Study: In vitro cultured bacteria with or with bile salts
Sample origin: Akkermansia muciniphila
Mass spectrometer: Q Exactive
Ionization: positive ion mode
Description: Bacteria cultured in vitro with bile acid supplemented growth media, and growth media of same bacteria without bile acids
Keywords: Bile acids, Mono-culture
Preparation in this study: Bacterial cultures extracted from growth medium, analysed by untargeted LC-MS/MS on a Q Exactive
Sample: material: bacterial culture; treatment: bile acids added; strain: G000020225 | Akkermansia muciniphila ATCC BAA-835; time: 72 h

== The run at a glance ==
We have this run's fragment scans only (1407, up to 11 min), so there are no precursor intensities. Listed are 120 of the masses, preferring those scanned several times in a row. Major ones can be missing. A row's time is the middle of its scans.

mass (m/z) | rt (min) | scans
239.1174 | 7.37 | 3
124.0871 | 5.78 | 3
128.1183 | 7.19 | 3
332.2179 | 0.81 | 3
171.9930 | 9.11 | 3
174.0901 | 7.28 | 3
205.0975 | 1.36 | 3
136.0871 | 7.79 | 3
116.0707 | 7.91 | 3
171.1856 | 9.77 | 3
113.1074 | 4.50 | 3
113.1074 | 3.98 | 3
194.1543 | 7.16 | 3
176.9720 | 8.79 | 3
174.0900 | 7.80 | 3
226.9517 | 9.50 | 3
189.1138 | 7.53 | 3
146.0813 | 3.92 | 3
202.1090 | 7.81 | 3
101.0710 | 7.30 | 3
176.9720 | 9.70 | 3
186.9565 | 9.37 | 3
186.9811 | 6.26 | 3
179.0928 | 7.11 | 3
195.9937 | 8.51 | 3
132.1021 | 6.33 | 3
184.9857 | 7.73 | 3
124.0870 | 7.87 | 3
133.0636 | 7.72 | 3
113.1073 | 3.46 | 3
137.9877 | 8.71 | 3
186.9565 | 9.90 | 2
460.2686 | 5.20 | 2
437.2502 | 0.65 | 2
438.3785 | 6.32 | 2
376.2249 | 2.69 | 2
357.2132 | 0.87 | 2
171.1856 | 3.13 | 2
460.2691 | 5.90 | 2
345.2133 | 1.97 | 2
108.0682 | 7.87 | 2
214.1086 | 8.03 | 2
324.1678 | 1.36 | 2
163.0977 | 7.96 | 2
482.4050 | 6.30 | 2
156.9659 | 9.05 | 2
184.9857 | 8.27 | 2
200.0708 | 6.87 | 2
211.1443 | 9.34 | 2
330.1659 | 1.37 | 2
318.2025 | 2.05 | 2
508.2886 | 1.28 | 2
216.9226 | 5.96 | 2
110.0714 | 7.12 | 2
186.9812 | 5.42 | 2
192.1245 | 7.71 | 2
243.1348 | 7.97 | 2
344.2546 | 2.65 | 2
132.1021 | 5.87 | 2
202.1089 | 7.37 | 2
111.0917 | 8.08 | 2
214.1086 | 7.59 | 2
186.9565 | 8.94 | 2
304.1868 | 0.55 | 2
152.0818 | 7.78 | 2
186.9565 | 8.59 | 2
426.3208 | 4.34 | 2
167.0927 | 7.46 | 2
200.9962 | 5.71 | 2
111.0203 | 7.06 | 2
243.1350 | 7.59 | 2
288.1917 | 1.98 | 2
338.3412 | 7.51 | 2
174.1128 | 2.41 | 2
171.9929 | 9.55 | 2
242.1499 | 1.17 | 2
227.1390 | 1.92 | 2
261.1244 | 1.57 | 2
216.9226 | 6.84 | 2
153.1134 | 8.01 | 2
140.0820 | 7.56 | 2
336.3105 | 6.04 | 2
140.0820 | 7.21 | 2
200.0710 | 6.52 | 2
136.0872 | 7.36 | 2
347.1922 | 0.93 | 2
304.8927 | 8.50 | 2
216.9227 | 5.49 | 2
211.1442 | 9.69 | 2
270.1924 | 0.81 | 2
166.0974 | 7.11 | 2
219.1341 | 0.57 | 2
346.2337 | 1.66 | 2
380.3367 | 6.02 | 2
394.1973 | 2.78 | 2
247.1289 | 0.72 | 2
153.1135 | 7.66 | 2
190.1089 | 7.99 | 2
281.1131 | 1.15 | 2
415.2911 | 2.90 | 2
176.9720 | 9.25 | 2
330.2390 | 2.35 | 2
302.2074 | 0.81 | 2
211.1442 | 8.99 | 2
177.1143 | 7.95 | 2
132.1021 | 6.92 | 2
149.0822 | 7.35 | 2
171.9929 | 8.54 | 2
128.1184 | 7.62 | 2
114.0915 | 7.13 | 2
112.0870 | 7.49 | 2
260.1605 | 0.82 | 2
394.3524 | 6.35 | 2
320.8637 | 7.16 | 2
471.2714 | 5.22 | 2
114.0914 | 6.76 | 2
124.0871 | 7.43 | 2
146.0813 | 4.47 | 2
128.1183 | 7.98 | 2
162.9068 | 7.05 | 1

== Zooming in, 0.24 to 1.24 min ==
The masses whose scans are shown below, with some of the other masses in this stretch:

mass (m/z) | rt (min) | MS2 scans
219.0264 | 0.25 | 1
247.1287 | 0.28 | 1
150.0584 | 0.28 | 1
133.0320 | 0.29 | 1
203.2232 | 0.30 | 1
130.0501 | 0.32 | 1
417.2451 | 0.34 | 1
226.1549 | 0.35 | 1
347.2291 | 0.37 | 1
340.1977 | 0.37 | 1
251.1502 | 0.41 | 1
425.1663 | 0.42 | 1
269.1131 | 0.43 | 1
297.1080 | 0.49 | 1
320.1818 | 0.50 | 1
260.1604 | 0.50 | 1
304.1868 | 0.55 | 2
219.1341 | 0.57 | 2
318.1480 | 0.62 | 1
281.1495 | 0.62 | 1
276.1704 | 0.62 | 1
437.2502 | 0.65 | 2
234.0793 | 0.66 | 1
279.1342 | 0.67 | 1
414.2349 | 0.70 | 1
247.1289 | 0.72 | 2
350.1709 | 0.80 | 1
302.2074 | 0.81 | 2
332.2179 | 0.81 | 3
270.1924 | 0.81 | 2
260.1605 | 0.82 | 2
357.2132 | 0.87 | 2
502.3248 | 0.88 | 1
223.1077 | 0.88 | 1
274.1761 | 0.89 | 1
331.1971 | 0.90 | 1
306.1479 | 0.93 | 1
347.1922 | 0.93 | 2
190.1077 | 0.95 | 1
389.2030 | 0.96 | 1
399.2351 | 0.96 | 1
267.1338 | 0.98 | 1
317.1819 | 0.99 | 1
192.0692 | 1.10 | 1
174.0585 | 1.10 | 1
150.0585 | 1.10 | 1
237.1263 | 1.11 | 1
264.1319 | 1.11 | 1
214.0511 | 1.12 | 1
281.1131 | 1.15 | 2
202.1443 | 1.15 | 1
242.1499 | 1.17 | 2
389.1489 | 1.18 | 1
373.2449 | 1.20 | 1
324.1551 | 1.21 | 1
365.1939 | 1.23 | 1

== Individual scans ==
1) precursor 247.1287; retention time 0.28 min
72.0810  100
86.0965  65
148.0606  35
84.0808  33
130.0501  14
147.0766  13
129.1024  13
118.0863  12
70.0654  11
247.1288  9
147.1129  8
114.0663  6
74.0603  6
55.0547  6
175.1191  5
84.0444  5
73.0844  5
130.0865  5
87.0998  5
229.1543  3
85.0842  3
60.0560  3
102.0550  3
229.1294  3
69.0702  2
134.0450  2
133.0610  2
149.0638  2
Ion C10H19N2O5+, likely [M+H]+ of C10H18N2O5; structure open. (p = 1.00).
Peak formulas, by exact mass:
  247.1288 C10H19N2O5+ precursor
  148.0606 C5H10NO4+ loss of C5H9NO
  147.1129 C6H15N2O2+
  147.0766 C5H11N2O3+
  130.0865 C6H12NO2+
  130.0501 C5H8NO3+
  129.1024 C6H13N2O+
  118.0863 C5H12NO2+
  86.0965 C5H12N+
  84.0808 C5H10N+
  84.0444 C4H6NO+
  74.0603 C3H8NO+
  72.0810 C4H10N+
  70.0654 C4H8N+
  55.0547 C4H7+

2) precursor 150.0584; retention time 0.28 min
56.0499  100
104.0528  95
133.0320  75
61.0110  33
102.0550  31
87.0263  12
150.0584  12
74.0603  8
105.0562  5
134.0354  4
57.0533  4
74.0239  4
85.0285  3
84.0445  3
Neutral formula C5H11NO2S ([M+H]+); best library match Methionine, SMILES CSCCC(N)C(=O)O.
Peak formulas, by exact mass:
  150.0584 C5H12NO2S+ precursor
  133.0320 C5H9O2S+ loss of NH3
  104.0528 C4H10NS+ loss of CH2O2
  102.0550 C4H8NO2+ loss of CH4S
  87.0263 C4H7S+ loss of CH5NO2
  85.0285 C4H5O2+
  84.0445 C4H6NO+
  74.0603 C3H8NO+ loss of C2H4OS
  74.0239 C2H4NO2+ loss of C3H8S
  61.0110 C2H5S+ loss of C3H7NO2
  56.0499 C3H6N+ loss of C2H6O2S

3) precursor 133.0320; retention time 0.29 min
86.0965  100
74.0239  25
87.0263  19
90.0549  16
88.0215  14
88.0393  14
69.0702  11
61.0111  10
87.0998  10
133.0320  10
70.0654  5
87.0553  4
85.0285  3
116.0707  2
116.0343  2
Elutes with scan 2, and together they fit one molecule, C5H11NO2S, as [M+H]+ there and [M+H-NH3]+ here. From this scan alone: Neutral losses: CH2O2 to 87.0263. By mass alone: 69.0702 C5H9+.

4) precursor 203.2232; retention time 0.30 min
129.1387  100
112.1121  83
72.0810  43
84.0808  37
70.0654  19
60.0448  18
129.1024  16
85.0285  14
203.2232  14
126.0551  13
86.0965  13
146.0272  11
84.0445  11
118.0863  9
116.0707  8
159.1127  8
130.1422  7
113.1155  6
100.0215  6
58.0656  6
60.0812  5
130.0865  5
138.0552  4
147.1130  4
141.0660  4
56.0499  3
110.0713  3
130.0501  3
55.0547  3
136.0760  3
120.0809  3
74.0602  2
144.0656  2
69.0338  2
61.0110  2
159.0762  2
Tentatively Spermine, NCCCNCCCCNCCCN or a related isomer (C10H26N4, [M+H]+). This scan alone may not settle the call. (p = 0.59).
Candidates for C10H26N4 [M+H]+, with the chance of each:
  Spermine, NCCCNCCCCNCCCN (23%)
  Thermospermine, NCCCCNCCCNCCCN (8%)
  7-N-(3-aminopropyl)heptane-1,3,7-triamine, NCCCNCCCCC(N)CCN (3%)
  something else (66%)
Peak formulas, by exact mass:
  203.2232 C10H27N4+ precursor
  129.1387 C7H17N2+ loss of C3H10N2
  86.0965 C5H12N+
  84.0808 C5H10N+
  72.0810 C4H10N+
  70.0654 C4H8N+
  60.0812 C3H10N+
  58.0656 C3H8N+

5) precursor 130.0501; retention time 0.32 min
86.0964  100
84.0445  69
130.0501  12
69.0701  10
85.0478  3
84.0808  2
Composition C5H8NO3+; not identified further. Some main peaks are unassigned, so the spectrum may be mixed.

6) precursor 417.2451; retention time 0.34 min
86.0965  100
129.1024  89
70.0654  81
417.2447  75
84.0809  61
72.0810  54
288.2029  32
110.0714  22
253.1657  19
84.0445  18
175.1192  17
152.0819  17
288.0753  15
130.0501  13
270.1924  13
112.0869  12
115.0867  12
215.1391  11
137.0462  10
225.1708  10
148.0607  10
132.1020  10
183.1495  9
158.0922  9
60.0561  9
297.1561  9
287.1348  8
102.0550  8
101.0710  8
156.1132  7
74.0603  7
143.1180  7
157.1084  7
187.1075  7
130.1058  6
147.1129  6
Tentatively Ile-Arg-Glu, CCC(C)C(N)C(=O)NC(CCCN=C(N)N)C(=O)NC(CCC(=O)O)C(=O)O or a related isomer (C17H32N6O6, [M+H]+). (p = 0.51).
Peak formulas, by exact mass:
  417.2447 C17H33N6O6+ precursor
  297.1561 C13H21N4O4+
  288.2029 C12H26N5O3+
  287.1348 C11H19N4O5+
  270.1924 C12H24N5O2+
  225.1708 C11H21N4O+
  215.1391 C10H19N2O3+
  187.1075 C8H15N2O3+
  183.1495 C10H19N2O+
  175.1192 C6H15N4O2+
  158.0922 C6H12N3O2+
  157.1084 C6H13N4O+
  156.1132 C7H14N3O+
  152.0819 C7H10N3O+
  148.0607 C5H10NO4+
  147.1129 C6H15N2O2+
  143.1180 C7H15N2O+
  137.0462 C5H5N4O+
  132.1020 C6H14NO2+
  130.0501 C5H8NO3+
  129.1024 C6H13N2O+
  115.0867 C5H11N2O+
  112.0869 C5H10N3+
  110.0714 C5H8N3+
  102.0550 C4H8NO2+
  101.0710 C4H9N2O+
  86.0965 C5H12N+
  84.0809 C5H10N+
  84.0445 C4H6NO+
  74.0603 C3H8NO+
  72.0810 C4H10N+
  70.0654 C4H8N+

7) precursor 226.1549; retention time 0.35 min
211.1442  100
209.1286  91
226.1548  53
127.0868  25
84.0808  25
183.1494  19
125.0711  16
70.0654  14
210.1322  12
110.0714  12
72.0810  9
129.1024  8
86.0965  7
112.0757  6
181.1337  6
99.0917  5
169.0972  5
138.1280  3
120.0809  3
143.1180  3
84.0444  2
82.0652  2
Composition C11H20N3O2+; not identified further. (p = 0.93).
Candidates for C11H19N3O2 [M+H]+, with the chance of each:
  NCCCCC1NC(=O)C2CCCN2C1=O (17%)
  something else (83%)
Peak formulas, by exact mass:
  226.1548 C11H20N3O2+ precursor
  209.1286 C11H17N2O2+ loss of NH3
  183.1494 C10H19N2O+ loss of HNCO
  181.1337 C10H17N2O+ loss of CH3NO
  169.0972 C8H13N2O2+ loss of C3H7N
  129.1024 C6H13N2O+ loss of C5H7NO
  127.0868 C6H11N2O+ loss of C5H9NO
  125.0711 C6H9N2O+
  112.0757 C6H10NO+
  110.0714 C5H8N3+
  99.0917 C5H11N2+
  86.0965 C5H12N+
  84.0808 C5H10N+
  72.0810 C4H10N+
  70.0654 C4H8N+

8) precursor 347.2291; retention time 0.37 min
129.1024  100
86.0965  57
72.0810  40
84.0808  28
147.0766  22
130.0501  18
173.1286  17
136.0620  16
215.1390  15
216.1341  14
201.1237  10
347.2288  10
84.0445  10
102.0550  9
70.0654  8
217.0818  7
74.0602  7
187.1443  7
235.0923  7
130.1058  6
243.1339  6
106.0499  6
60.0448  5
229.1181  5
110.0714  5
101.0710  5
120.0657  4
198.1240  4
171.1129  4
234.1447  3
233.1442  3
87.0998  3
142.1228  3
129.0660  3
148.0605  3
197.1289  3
Tentatively Lys-Ile-Ser, CCC(C)C(NC(=O)C(N)CCCCN)C(=O)NC(CO)C(=O)O or a related isomer (C15H30N4O5, [M+H]+). (p = 0.51).
Peak formulas, by exact mass:
  347.2288 C15H31N4O5+ precursor
  243.1339 C11H19N2O4+
  229.1181 C10H17N2O4+
  217.0818 C8H13N2O5+
  216.1341 C9H18N3O3+
  215.1390 C10H19N2O3+
  201.1237 C9H17N2O3+
  187.1443 C9H19N2O2+
  173.1286 C8H17N2O2+
  147.0766 C5H11N2O3+
  130.0501 C5H8NO3+
  129.1024 C6H13N2O+
  120.0657 C4H10NO3+
  110.0714 C5H8N3+
  106.0499 C3H8NO3+
  102.0550 C4H8NO2+
  101.0710 C4H9N2O+
  86.0965 C5H12N+
  84.0808 C5H10N+
  84.0445 C4H6NO+
  74.0602 C3H8NO+
  72.0810 C4H10N+
  70.0654 C4H8N+
  60.0448 C2H6NO+

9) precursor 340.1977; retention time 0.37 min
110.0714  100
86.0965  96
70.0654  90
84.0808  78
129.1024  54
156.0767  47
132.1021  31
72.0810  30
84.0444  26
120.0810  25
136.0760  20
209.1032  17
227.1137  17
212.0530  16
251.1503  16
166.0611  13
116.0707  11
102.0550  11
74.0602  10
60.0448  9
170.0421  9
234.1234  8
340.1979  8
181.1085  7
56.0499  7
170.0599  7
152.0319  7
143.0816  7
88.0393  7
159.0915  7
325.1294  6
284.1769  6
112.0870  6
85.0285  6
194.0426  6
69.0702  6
Tentatively CCC(C)C(NC(=O)C(Cc1cnc[nH]1)NC(=O)C(C)N)C(=O)O or a related isomer (C15H25N5O4, [M+H]+). (p = 0.51).
Candidates for C15H25N5O4 [M+H]+, with the chance of each:
  CCC(C)C(NC(=O)C(Cc1cnc[nH]1)NC(=O)C(C)N)C(=O)O (11%)
  something else (89%)
Peak formulas, by exact mass:
  340.1979 C15H26N5O4+ precursor
  251.1503 C12H19N4O2+ loss of C3H7NO2
  234.1234 C12H16N3O2+
  227.1137 C9H15N4O3+
  209.1032 C9H13N4O2+
  181.1085 C8H13N4O+
  170.0599 C11H8NO+
  166.0611 C7H8N3O2+
  159.0915 C10H11N2+
  156.0767 C6H10N3O2+
  143.0816 C6H11N2O2+
  136.0760 C8H10NO+
  132.1021 C6H14NO2+
  129.1024 C6H13N2O+
  120.0810 C8H10N+
  116.0707 C5H10NO2+
  112.0870 C5H10N3+
  110.0714 C5H8N3+
  102.0550 C4H8NO2+
  88.0393 C3H6NO2+
  86.0965 C5H12N+
  85.0285 C4H5O2+
  84.0808 C5H10N+
  84.0444 C4H6NO+
  74.0602 C3H8NO+
  72.0810 C4H10N+
  70.0654 C4H8N+
  69.0702 C5H9+
  60.0448 C2H6NO+
  56.0499 C3H6N+

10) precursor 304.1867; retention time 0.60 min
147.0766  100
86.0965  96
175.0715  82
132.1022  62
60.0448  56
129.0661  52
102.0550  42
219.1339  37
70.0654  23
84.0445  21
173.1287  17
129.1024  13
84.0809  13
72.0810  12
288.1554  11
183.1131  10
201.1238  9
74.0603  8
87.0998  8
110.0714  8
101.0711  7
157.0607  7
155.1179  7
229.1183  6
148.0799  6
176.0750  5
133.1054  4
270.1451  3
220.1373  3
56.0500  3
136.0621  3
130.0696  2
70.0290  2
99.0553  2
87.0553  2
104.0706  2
Ion C13H26N3O5+, likely [M+H]+ of C13H25N3O5; structure open. (p = 0.79).
Candidates for C13H25N3O5 [M+H]+, with the chance of each:
  Ala-Thr-Leu, CC(C)CC(NC(=O)C(NC(=O)C(C)N)C(C)O)C(=O)O (10%)
  Ala-Thr-Ile, CCC(C)C(NC(=O)C(NC(=O)C(C)N)C(C)O)C(=O)O (9%)
  CCC(N)C(=O)NC(CO)C(=O)NC(C(=O)O)C(C)CC (in silico) (4%)
  something else (77%)
Peak formulas, by exact mass:
  288.1554 C12H22N3O5+ loss of CH4
  229.1183 C10H17N2O4+ loss of C3H9NO
  219.1339 C9H19N2O4+ loss of C4H7NO
  201.1238 C9H17N2O3+
  183.1131 C9H15N2O2+
  175.0715 C6H11N2O4+
  173.1287 C8H17N2O2+
  157.0607 C6H9N2O3+
  155.1179 C8H15N2O+
  147.0766 C5H11N2O3+
  132.1022 C6H14NO2+
  129.1024 C6H13N2O+
  129.0661 C5H9N2O2+
  110.0714 C5H8N3+
  102.0550 C4H8NO2+
  101.0711 C4H9N2O+
  86.0965 C5H12N+
  84.0809 C5H10N+
  84.0445 C4H6NO+
  74.0603 C3H8NO+
  72.0810 C4H10N+
  70.0654 C4H8N+
  60.0448 C2H6NO+

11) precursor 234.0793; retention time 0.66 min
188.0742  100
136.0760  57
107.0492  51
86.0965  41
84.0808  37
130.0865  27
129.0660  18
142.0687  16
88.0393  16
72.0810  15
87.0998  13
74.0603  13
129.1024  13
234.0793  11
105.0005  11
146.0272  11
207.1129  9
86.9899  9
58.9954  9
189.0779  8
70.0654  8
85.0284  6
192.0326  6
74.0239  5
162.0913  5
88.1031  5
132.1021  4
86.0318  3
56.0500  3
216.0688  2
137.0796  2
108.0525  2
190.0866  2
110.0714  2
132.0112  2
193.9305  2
Ion C9H16NO4S+, likely [M+H]+ of C9H15NO4S; structure open. (p = 0.98).
Peak formulas, by exact mass:
  234.0793 C9H16NO4S+ precursor
  192.0326 C6H10NO4S+ loss of C3H6
  188.0742 C8H14NO2S+ loss of CH2O2
  146.0272 C5H8NO2S+ loss of C4H8O2
  142.0687 C7H12NS+ loss of C2H4O4
  136.0760 C8H10NO+
  130.0865 C6H12NO2+
  107.0492 C7H7O+
  105.0005 C3H5O2S+
  88.0393 C3H6NO2+
  86.9899 C3H3OS+
  86.0965 C5H12N+
  85.0284 C4H5O2+
  84.0808 C5H10N+
  74.0603 C3H8NO+
  74.0239 C2H4NO2+
  72.0810 C4H10N+
  70.0654 C4H8N+
  58.9954 C2H3S+

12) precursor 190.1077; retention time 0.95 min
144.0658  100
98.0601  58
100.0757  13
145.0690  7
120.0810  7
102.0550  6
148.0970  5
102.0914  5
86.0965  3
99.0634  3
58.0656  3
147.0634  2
Composition C8H16NO4+; not identified further. (p = 1.00).
Peak formulas, by exact mass:
  148.0970 C6H14NO3+ loss of C2H2O
  144.0658 C6H10NO3+ loss of C2H6O
  102.0914 C5H12NO+ loss of C3H4O3
  102.0550 C4H8NO2+ loss of C4H8O2
  100.0757 C5H10NO+ loss of C3H6O3
  98.0601 C5H8NO+ loss of C3H8O3

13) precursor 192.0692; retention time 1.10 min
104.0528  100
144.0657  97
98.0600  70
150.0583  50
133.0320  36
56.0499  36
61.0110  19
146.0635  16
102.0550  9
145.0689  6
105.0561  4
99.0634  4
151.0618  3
[M+H]+ of N-acetyl-dl-methionine (C7H13NO3S); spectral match. CSCCC(NC(C)=O)C(=O)O Ambiguous: CCCC(=O)NC(CS)C(=O)O fits too.
Peak formulas, by exact mass:
  150.0583 C5H12NO2S+ loss of C2H2O
  146.0635 C6H12NOS+ loss of CH2O2
  144.0657 C6H10NO3+ loss of CH4S
  133.0320 C5H9O2S+ loss of C2H5NO
  104.0528 C4H10NS+ loss of C3H4O3
  102.0550 C4H8NO2+ loss of C3H6OS
  98.0600 C5H8NO+ loss of C2H6O2S
  61.0110 C2H5S+
  56.0499 C3H6N+

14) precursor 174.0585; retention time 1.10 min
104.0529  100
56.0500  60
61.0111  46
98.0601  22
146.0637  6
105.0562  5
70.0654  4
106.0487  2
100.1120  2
Elutes with scan 13, and the two masses fit one molecule, C7H13NO3S, as [M+H]+ there and [M+H-H2O]+ here. The ion is then C7H12NO2S+.
Peak formulas, by exact mass:
  146.0637 C6H12NOS+ loss of CO
  104.0529 C4H10NS+ loss of C3H2O2
  98.0601 C5H8NO+ loss of C2H4OS
  61.0111 C2H5S+
  56.0500 C3H6N+

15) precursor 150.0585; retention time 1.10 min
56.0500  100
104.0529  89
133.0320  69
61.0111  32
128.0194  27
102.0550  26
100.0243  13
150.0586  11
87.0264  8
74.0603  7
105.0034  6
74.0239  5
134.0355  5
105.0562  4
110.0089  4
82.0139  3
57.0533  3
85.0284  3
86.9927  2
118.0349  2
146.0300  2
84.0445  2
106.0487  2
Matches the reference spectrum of Methionine. Formula C5H11NO2S, ion [M+H]+, structure CSCCC(N)C(=O)O.
Peak formulas, by exact mass:
  150.0586 C5H12NO2S+ precursor
  133.0320 C5H9O2S+ loss of NH3
  104.0529 C4H10NS+ loss of CH2O2
  102.0550 C4H8NO2+ loss of CH4S
  87.0264 C4H7S+ loss of CH5NO2
  85.0284 C4H5O2+
  84.0445 C4H6NO+
  74.0603 C3H8NO+ loss of C2H4OS
  74.0239 C2H4NO2+ loss of C3H8S
  61.0111 C2H5S+ loss of C3H7NO2
  56.0500 C3H6N+ loss of C2H6O2S

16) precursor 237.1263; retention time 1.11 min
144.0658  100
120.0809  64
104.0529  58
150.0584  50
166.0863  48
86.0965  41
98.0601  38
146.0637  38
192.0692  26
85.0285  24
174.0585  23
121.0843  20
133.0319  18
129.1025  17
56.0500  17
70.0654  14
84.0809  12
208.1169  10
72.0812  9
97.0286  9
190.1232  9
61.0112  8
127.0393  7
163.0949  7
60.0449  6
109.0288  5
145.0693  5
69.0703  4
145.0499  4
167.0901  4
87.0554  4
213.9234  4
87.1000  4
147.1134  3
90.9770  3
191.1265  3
Candidate ion formulas, none certain: C9H21N2O3S+, score 0.26. Neutral losses: C2H7N to 192.0692, C3H9NO2 to 146.0637. By mass alone: 129.1025 C6H13N2O+, 86.0965 C5H12N+, 84.0809 C5H10N+, 72.0812 C4H10N+, 70.0654 C4H8N+, 60.0449 C2H6NO+, 56.0500 C3H6N+.

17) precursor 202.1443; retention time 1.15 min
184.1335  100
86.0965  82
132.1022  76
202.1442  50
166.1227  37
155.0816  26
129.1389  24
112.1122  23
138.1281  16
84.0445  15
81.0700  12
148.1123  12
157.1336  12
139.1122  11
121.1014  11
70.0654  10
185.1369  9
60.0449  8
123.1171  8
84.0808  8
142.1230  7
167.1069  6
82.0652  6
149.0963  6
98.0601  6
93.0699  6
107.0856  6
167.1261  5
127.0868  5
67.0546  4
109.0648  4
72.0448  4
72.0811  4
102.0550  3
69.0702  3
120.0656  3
Ion C10H20NO3+, likely [M+H]+ of C10H19NO3; structure open. (p = 0.80).
Peak formulas, by exact mass:
  202.1442 C10H20NO3+ precursor
  184.1335 C10H18NO2+ loss of H2O
  167.1069 C10H15O2+ loss of H2O + NH3
  166.1227 C10H16NO+ loss of 2 H2O
  149.0963 C10H13O+ loss of 2 H2O + NH3
  148.1123 C10H14N+ loss of 3 H2O
  142.1230 C8H16NO+ loss of C2H4O2
  139.1122 C9H15O+ loss of CH5NO2
  138.1281 C9H16N+ loss of CH2O2 + H2O
  132.1022 C6H14NO2+ loss of C4H6O
  123.1171 C9H15+ loss of CH5NO3
  121.1014 C9H13+
  112.1122 C7H14N+ loss of C3H6O3
  107.0856 C8H11+
  98.0601 C5H8NO+
  93.0699 C7H9+
  86.0965 C5H12N+
  84.0808 C5H10N+
  84.0445 C4H6NO+
  82.0652 C5H8N+
  81.0700 C6H9+
  70.0654 C4H8N+
  60.0449 C2H6NO+

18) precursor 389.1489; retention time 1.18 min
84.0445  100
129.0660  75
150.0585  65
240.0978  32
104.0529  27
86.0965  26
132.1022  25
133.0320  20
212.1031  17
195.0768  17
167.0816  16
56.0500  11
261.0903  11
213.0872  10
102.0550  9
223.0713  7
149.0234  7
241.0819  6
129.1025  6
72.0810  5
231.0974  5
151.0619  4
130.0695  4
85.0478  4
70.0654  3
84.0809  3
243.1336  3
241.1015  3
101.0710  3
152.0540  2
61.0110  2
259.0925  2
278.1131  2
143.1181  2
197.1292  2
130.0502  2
Ion C15H25N4O6S+, likely [M+H]+ of C15H24N4O6S; structure open. (p = 0.98).
Candidates for C15H24N4O6S [M+H]+, with the chance of each:
  CSCCC(NC(=O)C(CCC(N)=O)NC(=O)C1CCC(=O)N1)C(=O)O (in silico) (21%)
  something else (79%)
Peak formulas, by exact mass:
  261.0903 C10H17N2O4S+
  241.0819 C10H13N2O5+
  240.0978 C10H14N3O4+
  231.0974 C9H15N2O5+
  223.0713 C10H11N2O4+
  213.0872 C9H13N2O4+
  212.1031 C9H14N3O3+
  195.0768 C9H11N2O3+
  167.0816 C8H11N2O2+
  150.0585 C5H12NO2S+
  149.0234 C8H5O3+
  133.0320 C5H9O2S+
  132.1022 C6H14NO2+
  129.1025 C6H13N2O+
  129.0660 C5H9N2O2+
  104.0529 C4H10NS+
  102.0550 C4H8NO2+
  86.0965 C5H12N+
  84.0445 C4H6NO+
  72.0810 C4H10N+
  56.0500 C3H6N+

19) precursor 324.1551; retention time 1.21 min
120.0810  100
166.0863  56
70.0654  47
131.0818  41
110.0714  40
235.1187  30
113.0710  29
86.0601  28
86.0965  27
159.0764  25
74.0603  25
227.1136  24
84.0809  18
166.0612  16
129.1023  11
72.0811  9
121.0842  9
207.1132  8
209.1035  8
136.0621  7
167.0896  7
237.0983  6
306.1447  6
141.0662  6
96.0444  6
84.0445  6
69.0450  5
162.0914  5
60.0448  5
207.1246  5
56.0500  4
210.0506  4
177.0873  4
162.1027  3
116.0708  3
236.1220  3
Ion C15H22N3O5+, likely [M+H]+ of C15H21N3O5; structure open. (p = 0.96).
Candidates for C15H21N3O5 [M+H]+, with the chance of each:
  Ala-Ser-Phe, CC(N)C(=O)NC(CO)C(=O)NC(Cc1ccccc1)C(=O)O (22%)
  Gly-Thr-Phe, CC(O)C(NC(=O)CN)C(=O)NC(Cc1ccccc1)C(=O)O (3%)
  something else (75%)
Peak formulas, by exact mass:
  306.1447 C15H20N3O4+ loss of H2O
  207.1132 C11H15N2O2+
  166.0863 C9H12NO2+
  166.0612 C7H8N3O2+
  162.0914 C10H12NO+
  159.0764 C6H11N2O3+
  141.0662 C6H9N2O2+
  131.0818 C5H11N2O2+
  129.1023 C6H13N2O+
  120.0810 C8H10N+
  113.0710 C5H9N2O+
  110.0714 C5H8N3+
  96.0444 C5H6NO+
  86.0965 C5H12N+
  86.0601 C4H8NO+
  84.0809 C5H10N+
  84.0445 C4H6NO+
  74.0603 C3H8NO+
  72.0811 C4H10N+
  70.0654 C4H8N+
  69.0450 C3H5N2+
  60.0448 C2H6NO+

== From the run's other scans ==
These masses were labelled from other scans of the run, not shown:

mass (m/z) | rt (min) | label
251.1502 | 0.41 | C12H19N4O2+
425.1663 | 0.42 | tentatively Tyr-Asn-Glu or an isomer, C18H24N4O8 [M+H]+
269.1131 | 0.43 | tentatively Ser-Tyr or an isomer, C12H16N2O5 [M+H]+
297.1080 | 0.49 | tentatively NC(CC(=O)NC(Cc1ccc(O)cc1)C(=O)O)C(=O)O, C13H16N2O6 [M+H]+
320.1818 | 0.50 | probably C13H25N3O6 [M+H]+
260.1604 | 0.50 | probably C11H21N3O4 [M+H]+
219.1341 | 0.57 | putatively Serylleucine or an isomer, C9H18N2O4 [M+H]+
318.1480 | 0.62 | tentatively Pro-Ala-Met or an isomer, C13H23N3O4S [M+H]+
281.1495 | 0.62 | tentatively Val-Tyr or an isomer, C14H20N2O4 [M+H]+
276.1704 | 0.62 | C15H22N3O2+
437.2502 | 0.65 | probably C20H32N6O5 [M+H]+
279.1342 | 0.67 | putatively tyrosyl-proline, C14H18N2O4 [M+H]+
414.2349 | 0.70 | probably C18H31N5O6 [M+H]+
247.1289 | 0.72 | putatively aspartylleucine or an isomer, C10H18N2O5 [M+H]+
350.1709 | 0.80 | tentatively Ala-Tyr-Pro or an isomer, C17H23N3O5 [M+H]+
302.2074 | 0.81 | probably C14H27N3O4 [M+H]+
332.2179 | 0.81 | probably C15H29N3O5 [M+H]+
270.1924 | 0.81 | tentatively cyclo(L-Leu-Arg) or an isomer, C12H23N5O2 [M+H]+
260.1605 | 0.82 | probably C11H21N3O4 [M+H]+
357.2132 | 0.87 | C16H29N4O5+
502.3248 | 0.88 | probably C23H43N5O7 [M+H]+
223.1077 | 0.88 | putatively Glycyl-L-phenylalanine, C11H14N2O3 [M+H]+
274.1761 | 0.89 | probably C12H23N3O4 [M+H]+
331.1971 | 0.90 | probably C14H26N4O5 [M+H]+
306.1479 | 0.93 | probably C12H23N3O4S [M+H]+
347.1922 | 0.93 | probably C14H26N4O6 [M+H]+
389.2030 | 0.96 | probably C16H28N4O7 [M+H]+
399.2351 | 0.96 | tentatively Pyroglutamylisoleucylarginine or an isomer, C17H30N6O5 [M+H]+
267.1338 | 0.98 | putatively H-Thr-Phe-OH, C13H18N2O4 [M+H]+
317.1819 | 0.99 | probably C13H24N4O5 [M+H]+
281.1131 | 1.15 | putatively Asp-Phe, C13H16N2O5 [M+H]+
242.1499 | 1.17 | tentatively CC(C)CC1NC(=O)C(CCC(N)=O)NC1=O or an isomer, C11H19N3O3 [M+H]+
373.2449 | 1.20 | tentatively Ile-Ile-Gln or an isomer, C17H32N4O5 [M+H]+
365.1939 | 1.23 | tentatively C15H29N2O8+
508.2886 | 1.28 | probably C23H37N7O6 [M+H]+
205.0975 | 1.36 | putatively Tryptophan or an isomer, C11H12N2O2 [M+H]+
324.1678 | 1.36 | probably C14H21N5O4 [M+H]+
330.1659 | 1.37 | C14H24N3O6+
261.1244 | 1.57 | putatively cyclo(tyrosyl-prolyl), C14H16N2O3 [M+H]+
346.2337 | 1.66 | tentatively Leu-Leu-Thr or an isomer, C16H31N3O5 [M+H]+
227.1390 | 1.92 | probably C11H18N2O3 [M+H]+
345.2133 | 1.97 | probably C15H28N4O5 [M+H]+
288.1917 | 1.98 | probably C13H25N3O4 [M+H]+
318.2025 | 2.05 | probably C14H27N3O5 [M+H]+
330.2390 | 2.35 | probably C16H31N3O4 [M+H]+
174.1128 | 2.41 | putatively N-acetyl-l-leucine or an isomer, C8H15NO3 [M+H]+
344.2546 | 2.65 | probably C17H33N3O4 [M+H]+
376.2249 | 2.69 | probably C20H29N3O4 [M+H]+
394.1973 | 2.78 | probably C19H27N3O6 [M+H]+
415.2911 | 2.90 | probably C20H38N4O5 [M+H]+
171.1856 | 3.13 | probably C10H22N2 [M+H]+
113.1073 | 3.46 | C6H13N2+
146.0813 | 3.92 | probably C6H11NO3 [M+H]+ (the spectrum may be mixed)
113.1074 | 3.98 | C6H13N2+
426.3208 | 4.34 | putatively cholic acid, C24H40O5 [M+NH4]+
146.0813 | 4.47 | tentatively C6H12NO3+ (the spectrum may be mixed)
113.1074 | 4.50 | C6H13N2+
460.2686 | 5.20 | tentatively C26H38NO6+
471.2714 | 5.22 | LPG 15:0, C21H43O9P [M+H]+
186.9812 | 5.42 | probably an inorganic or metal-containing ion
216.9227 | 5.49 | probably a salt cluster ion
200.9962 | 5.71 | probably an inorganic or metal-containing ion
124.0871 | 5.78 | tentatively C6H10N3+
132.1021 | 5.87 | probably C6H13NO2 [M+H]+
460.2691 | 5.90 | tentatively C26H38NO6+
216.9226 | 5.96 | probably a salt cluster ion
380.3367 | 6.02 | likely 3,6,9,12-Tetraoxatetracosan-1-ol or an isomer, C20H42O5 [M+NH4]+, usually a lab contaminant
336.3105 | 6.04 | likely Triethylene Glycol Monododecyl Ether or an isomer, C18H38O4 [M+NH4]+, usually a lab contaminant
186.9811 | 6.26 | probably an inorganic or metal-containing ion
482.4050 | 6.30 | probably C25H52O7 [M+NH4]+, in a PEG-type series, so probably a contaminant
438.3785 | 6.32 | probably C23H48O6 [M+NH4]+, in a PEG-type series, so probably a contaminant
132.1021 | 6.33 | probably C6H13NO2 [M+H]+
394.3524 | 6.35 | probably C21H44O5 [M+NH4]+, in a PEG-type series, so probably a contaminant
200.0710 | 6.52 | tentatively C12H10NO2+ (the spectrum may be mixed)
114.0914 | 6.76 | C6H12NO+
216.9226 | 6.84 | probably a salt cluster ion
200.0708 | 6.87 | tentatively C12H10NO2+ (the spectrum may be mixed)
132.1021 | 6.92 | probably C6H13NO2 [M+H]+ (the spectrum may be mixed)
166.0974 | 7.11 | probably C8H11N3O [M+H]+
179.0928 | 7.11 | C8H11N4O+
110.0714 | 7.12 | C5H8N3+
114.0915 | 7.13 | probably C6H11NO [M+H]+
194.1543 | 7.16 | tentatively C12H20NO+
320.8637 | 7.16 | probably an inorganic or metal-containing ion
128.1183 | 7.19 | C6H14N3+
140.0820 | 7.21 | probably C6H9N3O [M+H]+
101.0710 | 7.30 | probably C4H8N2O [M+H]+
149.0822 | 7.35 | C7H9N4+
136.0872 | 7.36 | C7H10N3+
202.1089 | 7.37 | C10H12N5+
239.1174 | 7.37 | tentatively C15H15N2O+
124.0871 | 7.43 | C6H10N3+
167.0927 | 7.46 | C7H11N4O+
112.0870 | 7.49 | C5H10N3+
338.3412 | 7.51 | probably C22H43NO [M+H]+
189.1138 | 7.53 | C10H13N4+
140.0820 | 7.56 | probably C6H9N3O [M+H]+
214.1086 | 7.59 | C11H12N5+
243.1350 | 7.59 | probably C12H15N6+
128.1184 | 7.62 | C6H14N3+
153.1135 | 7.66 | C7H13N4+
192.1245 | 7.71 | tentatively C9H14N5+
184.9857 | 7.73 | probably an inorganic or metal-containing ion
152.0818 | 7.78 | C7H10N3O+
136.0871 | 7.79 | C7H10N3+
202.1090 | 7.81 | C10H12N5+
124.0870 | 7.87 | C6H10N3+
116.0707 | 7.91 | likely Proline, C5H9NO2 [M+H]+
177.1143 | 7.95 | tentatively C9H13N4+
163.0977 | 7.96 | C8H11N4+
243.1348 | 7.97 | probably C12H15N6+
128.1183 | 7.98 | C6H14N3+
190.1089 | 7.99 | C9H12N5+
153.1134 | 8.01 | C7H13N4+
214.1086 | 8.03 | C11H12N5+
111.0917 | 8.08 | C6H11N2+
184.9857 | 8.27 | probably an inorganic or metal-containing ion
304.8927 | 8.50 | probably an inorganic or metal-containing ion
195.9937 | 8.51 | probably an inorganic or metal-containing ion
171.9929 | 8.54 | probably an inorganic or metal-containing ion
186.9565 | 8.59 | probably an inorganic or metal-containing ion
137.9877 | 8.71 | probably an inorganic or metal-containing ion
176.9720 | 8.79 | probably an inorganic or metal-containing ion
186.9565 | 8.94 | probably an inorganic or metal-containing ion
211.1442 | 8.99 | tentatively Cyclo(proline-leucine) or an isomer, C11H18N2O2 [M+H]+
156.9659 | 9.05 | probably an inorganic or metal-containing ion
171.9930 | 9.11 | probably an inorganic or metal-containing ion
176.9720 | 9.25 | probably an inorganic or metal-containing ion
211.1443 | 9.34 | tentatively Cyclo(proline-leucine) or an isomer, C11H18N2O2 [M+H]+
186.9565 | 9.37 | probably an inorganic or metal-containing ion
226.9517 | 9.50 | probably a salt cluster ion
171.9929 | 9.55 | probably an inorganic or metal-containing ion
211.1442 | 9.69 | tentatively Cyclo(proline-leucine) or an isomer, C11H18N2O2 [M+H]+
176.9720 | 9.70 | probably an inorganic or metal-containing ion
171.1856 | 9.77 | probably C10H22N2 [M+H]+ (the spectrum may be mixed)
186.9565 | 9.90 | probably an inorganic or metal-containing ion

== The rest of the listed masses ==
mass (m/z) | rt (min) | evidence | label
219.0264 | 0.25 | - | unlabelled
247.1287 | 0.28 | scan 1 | probably C10H18N2O5 [M+H]+
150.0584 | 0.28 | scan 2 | putatively Methionine, C5H11NO2S [M+H]+
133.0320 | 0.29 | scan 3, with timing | probably [M+H-NH3]+ of the molecule that gives 150.0584 (putatively Methionine)
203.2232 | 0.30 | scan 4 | tentatively Spermine or an isomer, C10H26N4 [M+H]+
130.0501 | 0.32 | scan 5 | probably C5H8NO3+ (the spectrum may be mixed)
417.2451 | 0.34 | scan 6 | tentatively Ile-Arg-Glu or an isomer, C17H32N6O6 [M+H]+
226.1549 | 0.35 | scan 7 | C11H20N3O2+
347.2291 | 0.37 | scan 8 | tentatively Lys-Ile-Ser or an isomer, C15H30N4O5 [M+H]+
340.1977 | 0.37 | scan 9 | tentatively CCC(C)C(NC(=O)C(Cc1cnc[nH]1)NC(=O)C(C)N)C(=O)O or an isomer, C15H25N5O4 [M+H]+
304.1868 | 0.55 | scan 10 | probably C13H25N3O5 [M+H]+
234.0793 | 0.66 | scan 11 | probably C9H15NO4S [M+H]+
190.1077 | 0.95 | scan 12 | C8H16NO4+
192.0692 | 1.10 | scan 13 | putatively N-acetyl-dl-methionine or an isomer, C7H13NO3S [M+H]+
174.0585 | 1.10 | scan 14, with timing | probably [M+H-H2O]+ of the molecule that gives 192.0692 (putatively N-acetyl-dl-methionine or an isomer)
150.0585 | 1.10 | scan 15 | putatively Methionine, C5H11NO2S [M+H]+
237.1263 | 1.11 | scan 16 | unlabelled
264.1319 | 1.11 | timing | probably [M+Na]+ of the molecule that gives 242.1499 (tentatively CC(C)CC1NC(=O)C(CCC(N)=O)NC1=O or an isomer)
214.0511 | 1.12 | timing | probably [M+Na]+ of the molecule that gives 192.0692 (putatively N-acetyl-dl-methionine or an isomer)
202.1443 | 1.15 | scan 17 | probably C10H19NO3 [M+H]+
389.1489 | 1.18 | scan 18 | probably C15H24N4O6S [M+H]+
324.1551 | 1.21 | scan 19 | probably C15H21N3O5 [M+H]+
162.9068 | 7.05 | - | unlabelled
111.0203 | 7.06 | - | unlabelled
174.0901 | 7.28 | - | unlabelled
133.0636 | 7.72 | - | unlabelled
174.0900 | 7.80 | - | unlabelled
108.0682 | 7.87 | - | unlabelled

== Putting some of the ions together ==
- At 0.28 min, 2 masses probably come from one molecule, putatively Methionine (C5H11NO2S): 150.0584 [M+H]+ and 133.0320 [M+H-NH3]+.
- At 1.10 min, 3 masses probably come from one molecule, putatively N-acetyl-dl-methionine or an isomer (C7H13NO3S): 192.0692 [M+H]+, 214.0511 [M+Na]+ and 174.0585 [M+H-H2O]+.
- At 1.17 min, 2 masses probably come from one molecule, tentatively CC(C)CC1NC(=O)C(CCC(N)=O)NC1=O or an isomer (C11H19N3O3): 242.1499 [M+H]+ and 264.1319 [M+Na]+.